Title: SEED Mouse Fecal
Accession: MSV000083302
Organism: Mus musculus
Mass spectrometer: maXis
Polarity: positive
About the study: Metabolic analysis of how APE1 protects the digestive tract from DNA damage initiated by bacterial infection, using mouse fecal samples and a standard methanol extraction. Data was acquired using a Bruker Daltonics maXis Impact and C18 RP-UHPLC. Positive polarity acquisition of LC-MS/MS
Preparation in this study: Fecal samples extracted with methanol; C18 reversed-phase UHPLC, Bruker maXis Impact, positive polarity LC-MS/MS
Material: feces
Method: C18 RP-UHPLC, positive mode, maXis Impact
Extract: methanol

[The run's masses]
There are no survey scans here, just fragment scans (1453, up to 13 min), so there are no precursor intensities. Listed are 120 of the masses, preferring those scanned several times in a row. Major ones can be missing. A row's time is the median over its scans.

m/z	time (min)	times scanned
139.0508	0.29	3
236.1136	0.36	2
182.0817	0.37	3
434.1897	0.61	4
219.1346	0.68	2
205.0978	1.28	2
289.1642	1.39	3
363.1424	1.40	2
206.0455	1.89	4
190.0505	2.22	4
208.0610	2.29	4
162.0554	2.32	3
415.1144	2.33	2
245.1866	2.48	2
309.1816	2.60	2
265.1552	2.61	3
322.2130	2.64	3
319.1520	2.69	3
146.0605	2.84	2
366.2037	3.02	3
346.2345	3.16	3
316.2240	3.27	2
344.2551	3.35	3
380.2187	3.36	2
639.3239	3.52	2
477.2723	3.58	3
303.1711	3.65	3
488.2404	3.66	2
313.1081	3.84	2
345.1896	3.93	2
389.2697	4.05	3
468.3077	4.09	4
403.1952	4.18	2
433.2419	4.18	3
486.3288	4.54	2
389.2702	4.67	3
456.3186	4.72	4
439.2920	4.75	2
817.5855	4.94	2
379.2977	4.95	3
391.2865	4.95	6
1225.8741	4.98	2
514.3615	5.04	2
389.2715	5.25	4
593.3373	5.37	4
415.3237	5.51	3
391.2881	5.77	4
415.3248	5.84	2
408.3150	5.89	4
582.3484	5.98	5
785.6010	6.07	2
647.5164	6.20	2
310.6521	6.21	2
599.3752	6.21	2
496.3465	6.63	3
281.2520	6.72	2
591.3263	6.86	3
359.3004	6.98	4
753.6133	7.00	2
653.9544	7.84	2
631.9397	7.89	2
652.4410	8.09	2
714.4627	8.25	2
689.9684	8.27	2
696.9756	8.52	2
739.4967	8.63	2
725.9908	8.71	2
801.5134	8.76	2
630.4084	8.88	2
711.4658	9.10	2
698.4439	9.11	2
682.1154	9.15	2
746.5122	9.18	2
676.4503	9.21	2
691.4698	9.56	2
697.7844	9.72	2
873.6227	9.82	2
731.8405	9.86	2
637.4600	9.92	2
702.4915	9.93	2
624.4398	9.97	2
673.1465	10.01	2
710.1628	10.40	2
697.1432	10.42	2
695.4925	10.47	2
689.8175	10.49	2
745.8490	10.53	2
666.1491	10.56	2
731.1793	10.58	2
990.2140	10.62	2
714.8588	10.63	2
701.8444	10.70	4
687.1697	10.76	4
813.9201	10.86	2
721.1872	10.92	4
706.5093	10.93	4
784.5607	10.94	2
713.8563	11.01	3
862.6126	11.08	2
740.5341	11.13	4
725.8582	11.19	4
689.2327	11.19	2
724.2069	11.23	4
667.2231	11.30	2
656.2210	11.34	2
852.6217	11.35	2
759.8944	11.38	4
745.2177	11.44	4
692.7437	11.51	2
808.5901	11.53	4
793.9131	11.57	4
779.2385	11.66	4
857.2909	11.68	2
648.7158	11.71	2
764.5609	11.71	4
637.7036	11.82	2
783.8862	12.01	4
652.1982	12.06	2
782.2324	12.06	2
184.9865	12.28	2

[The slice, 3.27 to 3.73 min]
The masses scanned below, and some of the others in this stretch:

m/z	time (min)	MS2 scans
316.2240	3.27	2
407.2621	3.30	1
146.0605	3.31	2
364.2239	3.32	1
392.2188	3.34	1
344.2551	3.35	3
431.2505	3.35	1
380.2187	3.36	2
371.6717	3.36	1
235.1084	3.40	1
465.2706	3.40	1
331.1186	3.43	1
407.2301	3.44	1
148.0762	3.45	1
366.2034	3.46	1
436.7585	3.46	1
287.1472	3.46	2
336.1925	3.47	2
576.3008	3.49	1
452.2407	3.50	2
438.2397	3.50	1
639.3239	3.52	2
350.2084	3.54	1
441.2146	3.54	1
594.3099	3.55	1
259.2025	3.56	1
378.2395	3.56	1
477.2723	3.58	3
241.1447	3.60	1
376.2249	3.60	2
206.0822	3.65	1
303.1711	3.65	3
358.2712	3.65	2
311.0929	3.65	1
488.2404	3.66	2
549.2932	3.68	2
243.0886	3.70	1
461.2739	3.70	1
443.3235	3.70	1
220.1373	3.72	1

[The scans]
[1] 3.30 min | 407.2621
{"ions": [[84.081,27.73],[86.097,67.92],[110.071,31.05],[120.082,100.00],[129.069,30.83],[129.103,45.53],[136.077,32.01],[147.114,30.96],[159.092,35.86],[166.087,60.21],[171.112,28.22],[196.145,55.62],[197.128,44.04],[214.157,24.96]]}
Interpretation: Small ions: 159.092 C10H11N2+, 136.077 C8H10NO+, 120.082 C8H10N+, 86.097 C5H12N+, 84.081 C5H10N+. No confident formula. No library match.

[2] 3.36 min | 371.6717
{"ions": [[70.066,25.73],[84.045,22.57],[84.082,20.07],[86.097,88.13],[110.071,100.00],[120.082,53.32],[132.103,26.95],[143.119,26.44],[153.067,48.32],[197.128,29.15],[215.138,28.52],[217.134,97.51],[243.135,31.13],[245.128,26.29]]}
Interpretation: Small ions: 120.082 C8H10N+, 110.071 C5H8N3+, 86.097 C5H12N+, 84.082 C5H10N+, 84.045 C4H6NO+, 70.066 C4H8N+. No confident formula. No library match.

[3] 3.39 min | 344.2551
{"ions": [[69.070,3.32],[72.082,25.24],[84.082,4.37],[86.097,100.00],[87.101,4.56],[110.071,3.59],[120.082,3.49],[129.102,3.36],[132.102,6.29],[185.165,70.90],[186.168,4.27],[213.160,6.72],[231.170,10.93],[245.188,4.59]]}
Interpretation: C17H34N3O4+; most likely C17H33N3O4 as [M+H]+. No structure assigned. Estimated probability 0.97. Class: Polypeptides.
Ranked candidates for C17H33N3O4 [M+H]+: Val-Ile-Ile, CCC(C)C(NC(=O)C(NC(=O)C(N)C(C)C)C(C)CC)C(=O)O, p=0.06 | Val-Ile-Leu, CCC(C)C(NC(=O)C(N)C(C)C)C(=O)NC(CC(C)C)C(=O)O, p=0.04 | Val-Leu-Ile, CCC(C)C(NC(=O)C(CC(C)C)NC(=O)C(N)C(C)C)C(=O)O, p=0.03 | not listed, p=0.87
Peaks: 72.082 C4H10N+ | 84.082 C5H10N+ | 86.097 C5H12N+ | 132.102 C6H14NO2+ | 185.165 C10H21N2O+ | 213.160 C11H21N2O2+ | 231.170 C11H23N2O3+ | 245.188 C12H25N2O3+ loss of C5H9NO

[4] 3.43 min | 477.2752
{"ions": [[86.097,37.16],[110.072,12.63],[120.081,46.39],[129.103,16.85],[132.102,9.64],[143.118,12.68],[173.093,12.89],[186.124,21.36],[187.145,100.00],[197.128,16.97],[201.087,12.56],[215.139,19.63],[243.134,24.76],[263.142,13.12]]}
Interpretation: C24H37N4O6+; most likely C24H36N4O6 as [M+H]+. No structure assigned. Estimated probability 0.89.
Ranked candidates for C24H36N4O6 [M+H]+: CC(C)CC(NC(=O)C(N)C(C)O)C(=O)NC(Cc1ccccc1)C(=O)N1CCCC1C(=O)O (in silico), p=0.10 | CCC(C)C(NC(=O)C(N)C(C)O)C(=O)NC(Cc1ccccc1)C(=O)N1CCCC1C(=O)O (in silico), p=0.08 | not listed, p=0.82
Peaks: 86.097 C5H12N+ | 110.072 C5H8N3+ | 120.081 C8H10N+ | 129.103 C6H13N2O+ | 132.102 C6H14NO2+ | 143.118 C7H15N2O+ | 173.093 C7H13N2O3+ | 186.124 C8H16N3O2+ | 187.145 C9H19N2O2+ | 197.128 C10H17N2O2+ | 201.087 C8H13N2O4+ | 215.139 C10H19N2O3+ | 243.134 C11H19N2O4+ | 263.142 C14H19N2O3+

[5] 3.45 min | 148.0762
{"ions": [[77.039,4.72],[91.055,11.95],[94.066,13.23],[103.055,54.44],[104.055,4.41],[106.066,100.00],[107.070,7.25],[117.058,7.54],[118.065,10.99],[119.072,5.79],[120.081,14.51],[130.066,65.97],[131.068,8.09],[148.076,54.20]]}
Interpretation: [M+H]+ of C9H9NO, probably O=C1CCc2ccccc2N1. Estimated probability 0.73.
Ranked candidates for C9H9NO [M+H]+: O=C1CCc2ccccc2N1, p=0.73 | 1,4-dihydroquinolin-3-ol, OC1=CNc2ccccc2C1, p=0.05 | not listed, p=0.22
Peaks: 77.039 C6H5+ phenyl | 91.055 C7H7+ benzyl/tropylium | 94.066 C6H8N+ loss of C3H2O | 103.055 C8H7+ loss of CH3NO | 106.066 C7H8N+ loss of C2H2O | 118.065 C8H8N+ loss of CH2O | 120.081 C8H10N+ loss of CO | 130.066 C9H8N+ loss of H2O | 148.076 C9H10NO+ (precursor)

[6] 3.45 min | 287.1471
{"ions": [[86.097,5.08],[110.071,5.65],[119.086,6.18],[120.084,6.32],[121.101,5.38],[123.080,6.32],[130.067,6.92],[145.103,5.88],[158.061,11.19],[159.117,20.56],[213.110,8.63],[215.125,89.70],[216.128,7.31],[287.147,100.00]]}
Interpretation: Tentative composition C12H24NaO6+. A better scan would help confirm this. Estimated probability 0.88.
Peaks: 119.086 C9H11+ | 121.101 C9H13+ | 123.080 C8H11O+ | 145.103 C11H13+ | 213.110 C9H18NaO4+ loss of C3H6O2 | 215.125 C9H20NaO4+ loss of C3H4O2 | 287.147 C12H24NaO6+ (precursor)

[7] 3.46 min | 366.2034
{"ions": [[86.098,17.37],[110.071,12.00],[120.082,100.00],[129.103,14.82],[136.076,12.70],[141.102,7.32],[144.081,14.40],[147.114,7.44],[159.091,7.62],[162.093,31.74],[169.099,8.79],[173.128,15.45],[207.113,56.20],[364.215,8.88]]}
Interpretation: C18H28N3O5+; most likely C18H27N3O5 as [M+H]+. No structure assigned. Estimated probability 0.95. Class: Polypeptides.
Ranked candidates for C18H27N3O5 [M+H]+: Ser-Phe-Leu, CC(C)CC(NC(=O)C(Cc1ccccc1)NC(=O)C(N)CO)C(=O)O, p=0.07 | Ser-Phe-Ile, CCC(C)C(NC(=O)C(Cc1ccccc1)NC(=O)C(N)CO)C(=O)O, p=0.03 | not listed, p=0.90
Peaks: 110.071 C5H8N3+ | 120.082 C8H10N+ | 129.103 C6H13N2O+ | 136.076 C8H10NO+ | 141.102 C7H13N2O+ | 144.081 C10H10N+ | 147.114 C6H15N2O2+ | 162.093 C10H12NO+ | 173.128 C8H17N2O2+ | 207.113 C11H15N2O2+

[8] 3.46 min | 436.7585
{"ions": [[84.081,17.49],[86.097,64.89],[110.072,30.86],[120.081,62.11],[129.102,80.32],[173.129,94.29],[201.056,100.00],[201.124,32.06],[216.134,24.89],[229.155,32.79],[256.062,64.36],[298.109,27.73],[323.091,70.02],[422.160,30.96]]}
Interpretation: Small ions: 120.081 C8H10N+, 86.097 C5H12N+, 84.081 C5H10N+. No confident formula. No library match.

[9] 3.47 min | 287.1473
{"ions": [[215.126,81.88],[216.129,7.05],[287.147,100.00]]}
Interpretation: C12H24NaO6+; most likely C12H24O6 as [M+Na]+. No structure assigned. Estimated probability 0.89. Class: Carboxylic acids and derivatives.
Ranked candidates for C12H24O6 [M+Na]+: 3-[2-[2-(2-propoxyethoxy)ethoxy]ethoxy]propanoic acid, CCCOCCOCCOCCOCCC(=O)O, p=0.10 | CC(O)COC(C)COC(C)COC(C)C(=O)O (in silico), p=0.03 | not listed, p=0.87
Peaks: 215.126 C9H20NaO4+ loss of C3H4O2 | 287.147 C12H24NaO6+ (precursor)

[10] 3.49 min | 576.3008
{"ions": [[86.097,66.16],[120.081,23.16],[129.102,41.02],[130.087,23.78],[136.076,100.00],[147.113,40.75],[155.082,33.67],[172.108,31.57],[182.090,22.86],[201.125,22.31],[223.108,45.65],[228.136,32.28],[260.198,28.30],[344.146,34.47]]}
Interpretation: Small ions: 147.113 C6H15N2O2+, 120.081 C8H10N+, 86.097 C5H12N+. No confident formula. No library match.

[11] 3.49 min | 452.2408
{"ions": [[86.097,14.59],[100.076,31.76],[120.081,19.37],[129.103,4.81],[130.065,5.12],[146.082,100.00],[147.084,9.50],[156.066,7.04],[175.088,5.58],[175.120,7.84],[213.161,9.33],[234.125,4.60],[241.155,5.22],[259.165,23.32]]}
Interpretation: C22H34N3O7+; most likely C22H33N3O7 as [M+H]+. No structure assigned. Estimated probability 0.84. Class: Carboxylic acids and derivatives. A better scan would help confirm this.
Peaks: 86.097 C5H12N+ | 100.076 C5H10NO+ | 120.081 C8H10N+ | 129.103 C6H13N2O+ | 130.065 C9H8N+ | 146.082 C6H12NO3+ | 156.066 C7H10NO3+ | 175.088 C10H11N2O+ | 213.161 C11H21N2O2+ | 234.125 C12H16N3O2+ | 241.155 C12H21N2O3+ | 259.165 C12H23N2O4+

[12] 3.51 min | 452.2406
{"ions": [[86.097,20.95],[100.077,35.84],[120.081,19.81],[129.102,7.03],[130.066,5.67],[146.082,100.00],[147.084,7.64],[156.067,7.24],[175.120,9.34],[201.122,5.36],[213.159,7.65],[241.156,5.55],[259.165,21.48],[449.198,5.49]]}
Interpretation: C22H34N3O7+; most likely C22H33N3O7 as [M+H]+. No structure assigned. Estimated probability 0.85. Class: Carboxylic acids and derivatives.
Peaks: 86.097 C5H12N+ | 100.077 C5H10NO+ | 120.081 C8H10N+ | 130.066 C9H8N+ | 146.082 C6H12NO3+ | 241.156 C12H21N2O3+ | 259.165 C12H23N2O4+

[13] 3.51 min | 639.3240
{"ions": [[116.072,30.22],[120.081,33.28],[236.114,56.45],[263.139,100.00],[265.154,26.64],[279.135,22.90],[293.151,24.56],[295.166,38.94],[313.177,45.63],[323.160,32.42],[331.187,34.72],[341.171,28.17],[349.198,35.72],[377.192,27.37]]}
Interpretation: Tentative composition C30H47N4O11+. Estimated probability 0.64.
Ranked candidates for C30H46N4O11 [M+H]+: CC(C)CC(NC(=O)C(NCC(=O)C(O)C(O)C(O)CO)C(C)O)C(=O)NC(Cc1ccccc1)C(=O)N1CCCC1C(=O)O (in silico), p=0.14 | not listed, p=0.86
Peaks: 116.072 C5H10NO2+ | 120.081 C8H10N+ | 236.114 C9H18NO6+ | 263.139 C14H19N2O3+ | 265.154 C14H21N2O3+ | 279.135 C14H19N2O4+ | 293.151 C15H21N2O4+ | 295.166 C15H23N2O4+ | 313.177 C15H25N2O5+ | 331.187 C15H27N2O6+

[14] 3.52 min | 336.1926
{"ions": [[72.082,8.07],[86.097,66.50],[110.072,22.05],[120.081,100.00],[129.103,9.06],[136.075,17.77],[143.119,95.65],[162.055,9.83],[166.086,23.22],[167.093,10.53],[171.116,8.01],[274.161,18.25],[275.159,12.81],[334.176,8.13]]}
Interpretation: Tentative composition C17H26N3O4+. Estimated probability 0.59.
Ranked candidates for C17H25N3O4 [M+H]+: Gly-Leu-Phe, CC(C)CC(NC(=O)CN)C(=O)NC(Cc1ccccc1)C(=O)O, p=0.23 | Leu-Gly-Phe, CC(C)CC(N)C(=O)NCC(=O)NC(Cc1ccccc1)C(=O)O, p=0.12 | Val-Ala-Phe, CC(NC(=O)C(N)C(C)C)C(=O)NC(Cc1ccccc1)C(=O)O, p=0.06 | Gly-Ile-Phe, CCC(C)C(NC(=O)CN)C(=O)NC(Cc1ccccc1)C(=O)O, p=0.03 | not listed, p=0.56
Peaks: 72.082 C4H10N+ | 86.097 C5H12N+ | 110.072 C5H8N3+ | 120.081 C8H10N+ | 129.103 C6H13N2O+ | 143.119 C7H15N2O+ | 162.055 C9H8NO2+

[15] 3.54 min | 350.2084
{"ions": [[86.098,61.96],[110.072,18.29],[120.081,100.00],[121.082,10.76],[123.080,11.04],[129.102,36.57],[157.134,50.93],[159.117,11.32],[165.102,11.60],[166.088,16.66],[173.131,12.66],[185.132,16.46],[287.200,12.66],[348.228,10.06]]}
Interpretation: C18H28N3O4+; most likely C18H27N3O4 as [M+H]+. No structure assigned. Estimated probability 0.97.
Ranked candidates for C18H27N3O4 [M+H]+: Leu-Ala-Phe, CC(C)CC(N)C(=O)NC(C)C(=O)NC(Cc1ccccc1)C(=O)O, p=0.20 | Ala-Leu-Phe, CC(C)CC(NC(=O)C(C)N)C(=O)NC(Cc1ccccc1)C(=O)O, p=0.14 | Ala-Phe-Leu, CC(C)CC(NC(=O)C(Cc1ccccc1)NC(=O)C(C)N)C(=O)O, p=0.09 | Ala-Ile-Phe, CCC(C)C(NC(=O)C(C)N)C(=O)NC(Cc1ccccc1)C(=O)O, p=0.08 | Ile-Ala-Phe, CCC(C)C(N)C(=O)NC(C)C(=O)NC(Cc1ccccc1)C(=O)O, p=0.07 | not listed, p=0.42
Peaks: 86.098 C5H12N+ | 110.072 C5H8N3+ | 120.081 C8H10N+ | 123.080 C8H11O+ | 129.102 C6H13N2O+ | 157.134 C8H17N2O+ | 159.117 C12H15+ | 165.102 C9H13N2O+ | 166.088 C9H12NO2+

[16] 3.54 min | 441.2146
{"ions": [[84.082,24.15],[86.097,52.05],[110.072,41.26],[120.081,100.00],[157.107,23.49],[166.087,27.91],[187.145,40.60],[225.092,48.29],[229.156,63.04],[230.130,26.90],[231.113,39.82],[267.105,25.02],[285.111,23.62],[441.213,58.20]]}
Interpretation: Tentative composition C23H29N4O5+. Estimated probability 0.52.
Peaks: 84.082 C5H10N+ | 86.097 C5H12N+ | 110.072 C5H8N3+ | 120.081 C8H10N+ | 166.087 C9H12NO2+ | 187.145 C9H19N2O2+ | 225.092 C15H13O2+ | 229.156 C11H21N2O3+ | 230.130 C13H16N3O+ | 231.113 C13H15N2O2+ | 267.105 C20H13N+• | 285.111 C15H15N3O3+• | 441.213 C23H29N4O5+ (precursor)

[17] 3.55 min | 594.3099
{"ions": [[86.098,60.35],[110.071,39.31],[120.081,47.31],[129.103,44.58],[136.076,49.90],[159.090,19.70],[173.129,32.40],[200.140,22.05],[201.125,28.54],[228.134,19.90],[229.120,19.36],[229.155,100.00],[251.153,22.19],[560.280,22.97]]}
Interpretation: Small ions: 120.081 C8H10N+, 110.071 C5H8N3+, 86.098 C5H12N+. No confident formula. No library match.

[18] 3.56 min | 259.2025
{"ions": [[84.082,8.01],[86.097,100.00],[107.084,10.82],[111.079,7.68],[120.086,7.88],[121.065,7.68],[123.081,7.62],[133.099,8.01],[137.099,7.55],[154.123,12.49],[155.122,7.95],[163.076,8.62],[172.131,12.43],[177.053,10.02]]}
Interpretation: C13H27N2O3+; most likely C13H26N2O3 as [M+H]+. No structure assigned. Estimated probability 0.86. Class: Carboxylic acids and derivatives.
Ranked candidates for C13H26N2O3 [M+H]+: Leu-leu-ome, COC(=O)C(CC(C)C)NC(=O)C(N)CC(C)C, p=0.06 | CCC(C)C(NC(=O)C(N)CC(C)C)C(=O)OC (in silico), p=0.05 | not listed, p=0.89
Peaks: 84.082 C5H10N+ | 86.097 C5H12N+ | 121.065 C8H9O+ | 123.081 C8H11O+ | 154.123 C9H16NO+

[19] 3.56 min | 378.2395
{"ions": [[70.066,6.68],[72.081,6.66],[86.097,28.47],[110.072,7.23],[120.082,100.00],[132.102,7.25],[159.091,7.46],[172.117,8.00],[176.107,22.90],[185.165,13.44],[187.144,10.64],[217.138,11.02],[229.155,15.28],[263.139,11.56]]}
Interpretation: Tentatively Ile-Phe-Val, CCC(C)C(N)C(=O)NC(Cc1ccccc1)C(=O)NC(C(=O)O)C(C)C or a related isomer (C20H31N3O4, [M+H]+). Estimated probability 0.51.
Peaks: 70.066 C4H8N+ | 72.081 C4H10N+ | 86.097 C5H12N+ | 110.072 C5H8N3+ | 120.082 C8H10N+ | 132.102 C6H14NO2+ | 176.107 C11H14NO+ | 185.165 C10H21N2O+ | 187.144 C9H19N2O2+ | 229.155 C11H21N2O3+ | 263.139 C14H19N2O3+

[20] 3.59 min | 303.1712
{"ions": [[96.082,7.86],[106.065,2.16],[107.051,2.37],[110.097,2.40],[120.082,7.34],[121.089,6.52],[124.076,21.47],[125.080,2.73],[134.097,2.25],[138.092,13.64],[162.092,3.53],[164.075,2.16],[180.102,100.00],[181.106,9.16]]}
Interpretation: Tentative composition C17H23N2O3+. Estimated probability 0.53.
Peaks: 96.082 C6H10N+ | 120.082 C8H10N+ | 124.076 C7H10NO+ | 138.092 C8H12NO+ | 180.102 C10H14NO2+

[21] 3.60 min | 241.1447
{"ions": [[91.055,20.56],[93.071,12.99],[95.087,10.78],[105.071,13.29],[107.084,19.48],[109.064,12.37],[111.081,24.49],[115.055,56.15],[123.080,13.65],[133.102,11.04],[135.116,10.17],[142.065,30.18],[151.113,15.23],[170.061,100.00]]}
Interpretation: Tentative composition C13H21O4+. The call may need more than this one scan. Estimated probability 0.68.
Peaks: 91.055 C7H7+ | 93.071 C7H9+ | 95.087 C7H11+ | 105.071 C8H9+ | 111.081 C7H11O+ | 115.055 C9H7+ | 123.080 C8H11O+ | 133.102 C10H13+ | 151.113 C10H15O+ loss of C3H6O3

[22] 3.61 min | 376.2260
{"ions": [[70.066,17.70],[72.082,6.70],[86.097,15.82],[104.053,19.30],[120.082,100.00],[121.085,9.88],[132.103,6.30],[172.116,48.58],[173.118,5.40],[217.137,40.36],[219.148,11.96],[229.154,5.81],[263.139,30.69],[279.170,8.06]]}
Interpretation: Tentative composition C17H34N3O4S+. A better scan would help confirm this. Estimated probability 0.56.
Peaks: 70.066 C4H8N+ | 72.082 C4H10N+ | 86.097 C5H12N+ | 104.053 C4H10NS+ | 120.082 C8H10N+ | 132.103 C6H14NO2+ | 172.116 C9H18NS+ | 217.137 C10H21N2OS+ | 279.170 C15H23N2O3+

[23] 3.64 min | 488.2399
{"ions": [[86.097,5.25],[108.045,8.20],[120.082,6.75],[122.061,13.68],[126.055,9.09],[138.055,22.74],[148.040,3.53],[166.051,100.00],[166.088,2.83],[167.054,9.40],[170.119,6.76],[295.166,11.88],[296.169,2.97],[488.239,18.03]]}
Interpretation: Small ions: 120.082 C8H10N+, 86.097 C5H12N+. No confident formula. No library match.

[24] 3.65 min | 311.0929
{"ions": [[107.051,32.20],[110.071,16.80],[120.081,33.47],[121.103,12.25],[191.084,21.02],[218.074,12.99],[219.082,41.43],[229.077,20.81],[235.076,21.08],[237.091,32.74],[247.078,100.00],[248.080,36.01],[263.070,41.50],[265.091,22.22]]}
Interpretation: Losses from the precursor: CH2O2 + H2O to 247.078, C2H2O3 to 237.091. Small ions: 121.103 C9H13+, 107.051 C7H7O+. No confident formula. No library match.

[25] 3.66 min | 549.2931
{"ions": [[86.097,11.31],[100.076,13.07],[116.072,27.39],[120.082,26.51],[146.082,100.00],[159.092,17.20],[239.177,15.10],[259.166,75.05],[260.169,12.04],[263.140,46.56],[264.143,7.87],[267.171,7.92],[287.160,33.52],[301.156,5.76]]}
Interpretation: Tentative composition C27H41N4O8+. Estimated probability 0.63.
Peaks: 86.097 C5H12N+ | 100.076 C5H10NO+ | 116.072 C5H10NO2+ | 120.082 C8H10N+ | 146.082 C6H12NO3+ | 159.092 C10H11N2+ | 239.177 C13H23N2O2+ | 259.166 C12H23N2O4+ | 263.140 C14H19N2O3+ | 267.171 C14H23N2O3+ | 287.160 C13H23N2O5+ | 301.156 C17H21N2O3+

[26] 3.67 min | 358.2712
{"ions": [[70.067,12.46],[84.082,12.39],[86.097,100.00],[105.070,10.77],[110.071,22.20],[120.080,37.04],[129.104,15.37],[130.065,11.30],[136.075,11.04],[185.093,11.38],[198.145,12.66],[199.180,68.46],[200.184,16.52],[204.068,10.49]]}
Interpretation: C18H36N3O4+; most likely C18H35N3O4 as [M+H]+. No structure assigned. A better scan would help confirm this. Estimated probability 0.92.
Ranked candidates for C18H35N3O4 [M+H]+: Leu-leu-leu, CC(C)CC(N)C(=O)NC(CC(C)C)C(=O)NC(CC(C)C)C(=O)O, p=0.12 | Leu-Leu-Ile, CCC(C)C(NC(=O)C(CC(C)C)NC(=O)C(N)CC(C)C)C(=O)O, p=0.03 | Ile-Ile-Ile, CCC(C)C(N)C(=O)NC(C(=O)NC(C(=O)O)C(C)CC)C(C)CC, p=0.03 | not listed, p=0.82
Peaks: 70.067 C4H8N+ | 84.082 C5H10N+ | 86.097 C5H12N+ | 105.070 C8H9+ | 110.071 C5H8N3+ | 120.080 C8H10N+ | 129.104 C6H13N2O+ | 130.065 C9H8N+ | 136.075 C8H10NO+ | 185.093 C8H13N2O3+ | 199.180 C11H23N2O+

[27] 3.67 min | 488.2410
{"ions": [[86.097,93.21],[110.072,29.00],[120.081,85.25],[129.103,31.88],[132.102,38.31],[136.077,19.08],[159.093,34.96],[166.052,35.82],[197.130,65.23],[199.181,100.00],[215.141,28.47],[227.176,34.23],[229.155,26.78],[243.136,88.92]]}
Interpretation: Small ions: 136.077 C8H10NO+, 120.081 C8H10N+, 86.097 C5H12N+. No confident formula. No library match.

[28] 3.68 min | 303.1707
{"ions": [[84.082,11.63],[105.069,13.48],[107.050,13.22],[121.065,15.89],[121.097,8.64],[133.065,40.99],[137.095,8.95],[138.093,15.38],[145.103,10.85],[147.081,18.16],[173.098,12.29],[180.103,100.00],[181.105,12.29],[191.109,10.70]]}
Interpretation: C17H23N2O3+; most likely C17H22N2O3 as [M+H]+. No structure assigned. A better scan would help confirm this. Estimated probability 0.79.
Peaks: 107.050 C7H7O+ | 121.065 C8H9O+ | 121.097 C4H13N2O2+ | 133.065 C9H9O+ | 138.093 C8H12NO+ | 145.103 C11H13+ | 147.081 C10H11O+ | 180.103 C10H14NO2+ | 191.109 C12H15O2+

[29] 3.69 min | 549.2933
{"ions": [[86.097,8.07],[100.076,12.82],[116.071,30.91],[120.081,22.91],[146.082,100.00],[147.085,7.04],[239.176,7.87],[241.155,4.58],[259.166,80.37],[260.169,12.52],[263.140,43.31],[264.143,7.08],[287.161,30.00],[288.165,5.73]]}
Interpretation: Tentative composition C27H41N4O8+. Estimated probability 0.63.
Peaks: 86.097 C5H12N+ | 100.076 C5H10NO+ | 116.071 C5H10NO2+ | 120.081 C8H10N+ | 146.082 C6H12NO3+ | 239.176 C13H23N2O2+ | 241.155 C12H21N2O3+ | 259.166 C12H23N2O4+ | 263.140 C14H19N2O3+ | 287.161 C13H23N2O5+

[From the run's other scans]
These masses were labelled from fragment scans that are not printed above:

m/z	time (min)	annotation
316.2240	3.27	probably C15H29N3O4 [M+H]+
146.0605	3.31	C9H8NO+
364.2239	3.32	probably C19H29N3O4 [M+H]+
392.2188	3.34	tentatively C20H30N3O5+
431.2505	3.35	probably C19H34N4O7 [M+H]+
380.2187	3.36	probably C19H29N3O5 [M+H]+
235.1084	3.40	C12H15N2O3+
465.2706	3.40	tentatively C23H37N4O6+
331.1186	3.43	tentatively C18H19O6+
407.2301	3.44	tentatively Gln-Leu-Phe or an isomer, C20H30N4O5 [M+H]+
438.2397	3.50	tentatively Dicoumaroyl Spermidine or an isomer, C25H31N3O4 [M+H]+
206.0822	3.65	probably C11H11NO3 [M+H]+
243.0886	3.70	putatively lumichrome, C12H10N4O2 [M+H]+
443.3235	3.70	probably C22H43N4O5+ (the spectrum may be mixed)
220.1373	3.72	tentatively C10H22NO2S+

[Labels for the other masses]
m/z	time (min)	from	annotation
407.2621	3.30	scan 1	unknown
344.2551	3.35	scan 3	probably C17H33N3O4 [M+H]+
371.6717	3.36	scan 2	unknown
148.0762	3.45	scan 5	likely O=C1CCc2ccccc2N1, C9H9NO [M+H]+
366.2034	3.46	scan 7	probably C18H27N3O5 [M+H]+
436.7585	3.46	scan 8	unknown
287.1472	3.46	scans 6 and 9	probably C12H24O6 [M+Na]+
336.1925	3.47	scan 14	tentatively C17H26N3O4+
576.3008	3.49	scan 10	unknown
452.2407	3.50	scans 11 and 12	probably C22H33N3O7 [M+H]+
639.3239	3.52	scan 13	tentatively C30H47N4O11+
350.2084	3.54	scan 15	probably C18H27N3O4 [M+H]+
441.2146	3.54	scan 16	tentatively C23H29N4O5+
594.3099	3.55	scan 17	unknown
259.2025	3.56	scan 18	probably C13H26N2O3 [M+H]+
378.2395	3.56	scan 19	tentatively Ile-Phe-Val or an isomer, C20H31N3O4 [M+H]+
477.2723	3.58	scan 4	probably C24H36N4O6 [M+H]+
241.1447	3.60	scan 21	tentatively C13H21O4+
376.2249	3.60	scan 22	tentatively C17H34N3O4S+
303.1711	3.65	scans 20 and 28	probably C17H22N2O3 [M+H]+
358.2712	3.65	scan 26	probably C18H35N3O4 [M+H]+
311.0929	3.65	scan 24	unknown
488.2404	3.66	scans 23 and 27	unknown
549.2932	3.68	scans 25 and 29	tentatively C27H41N4O8+
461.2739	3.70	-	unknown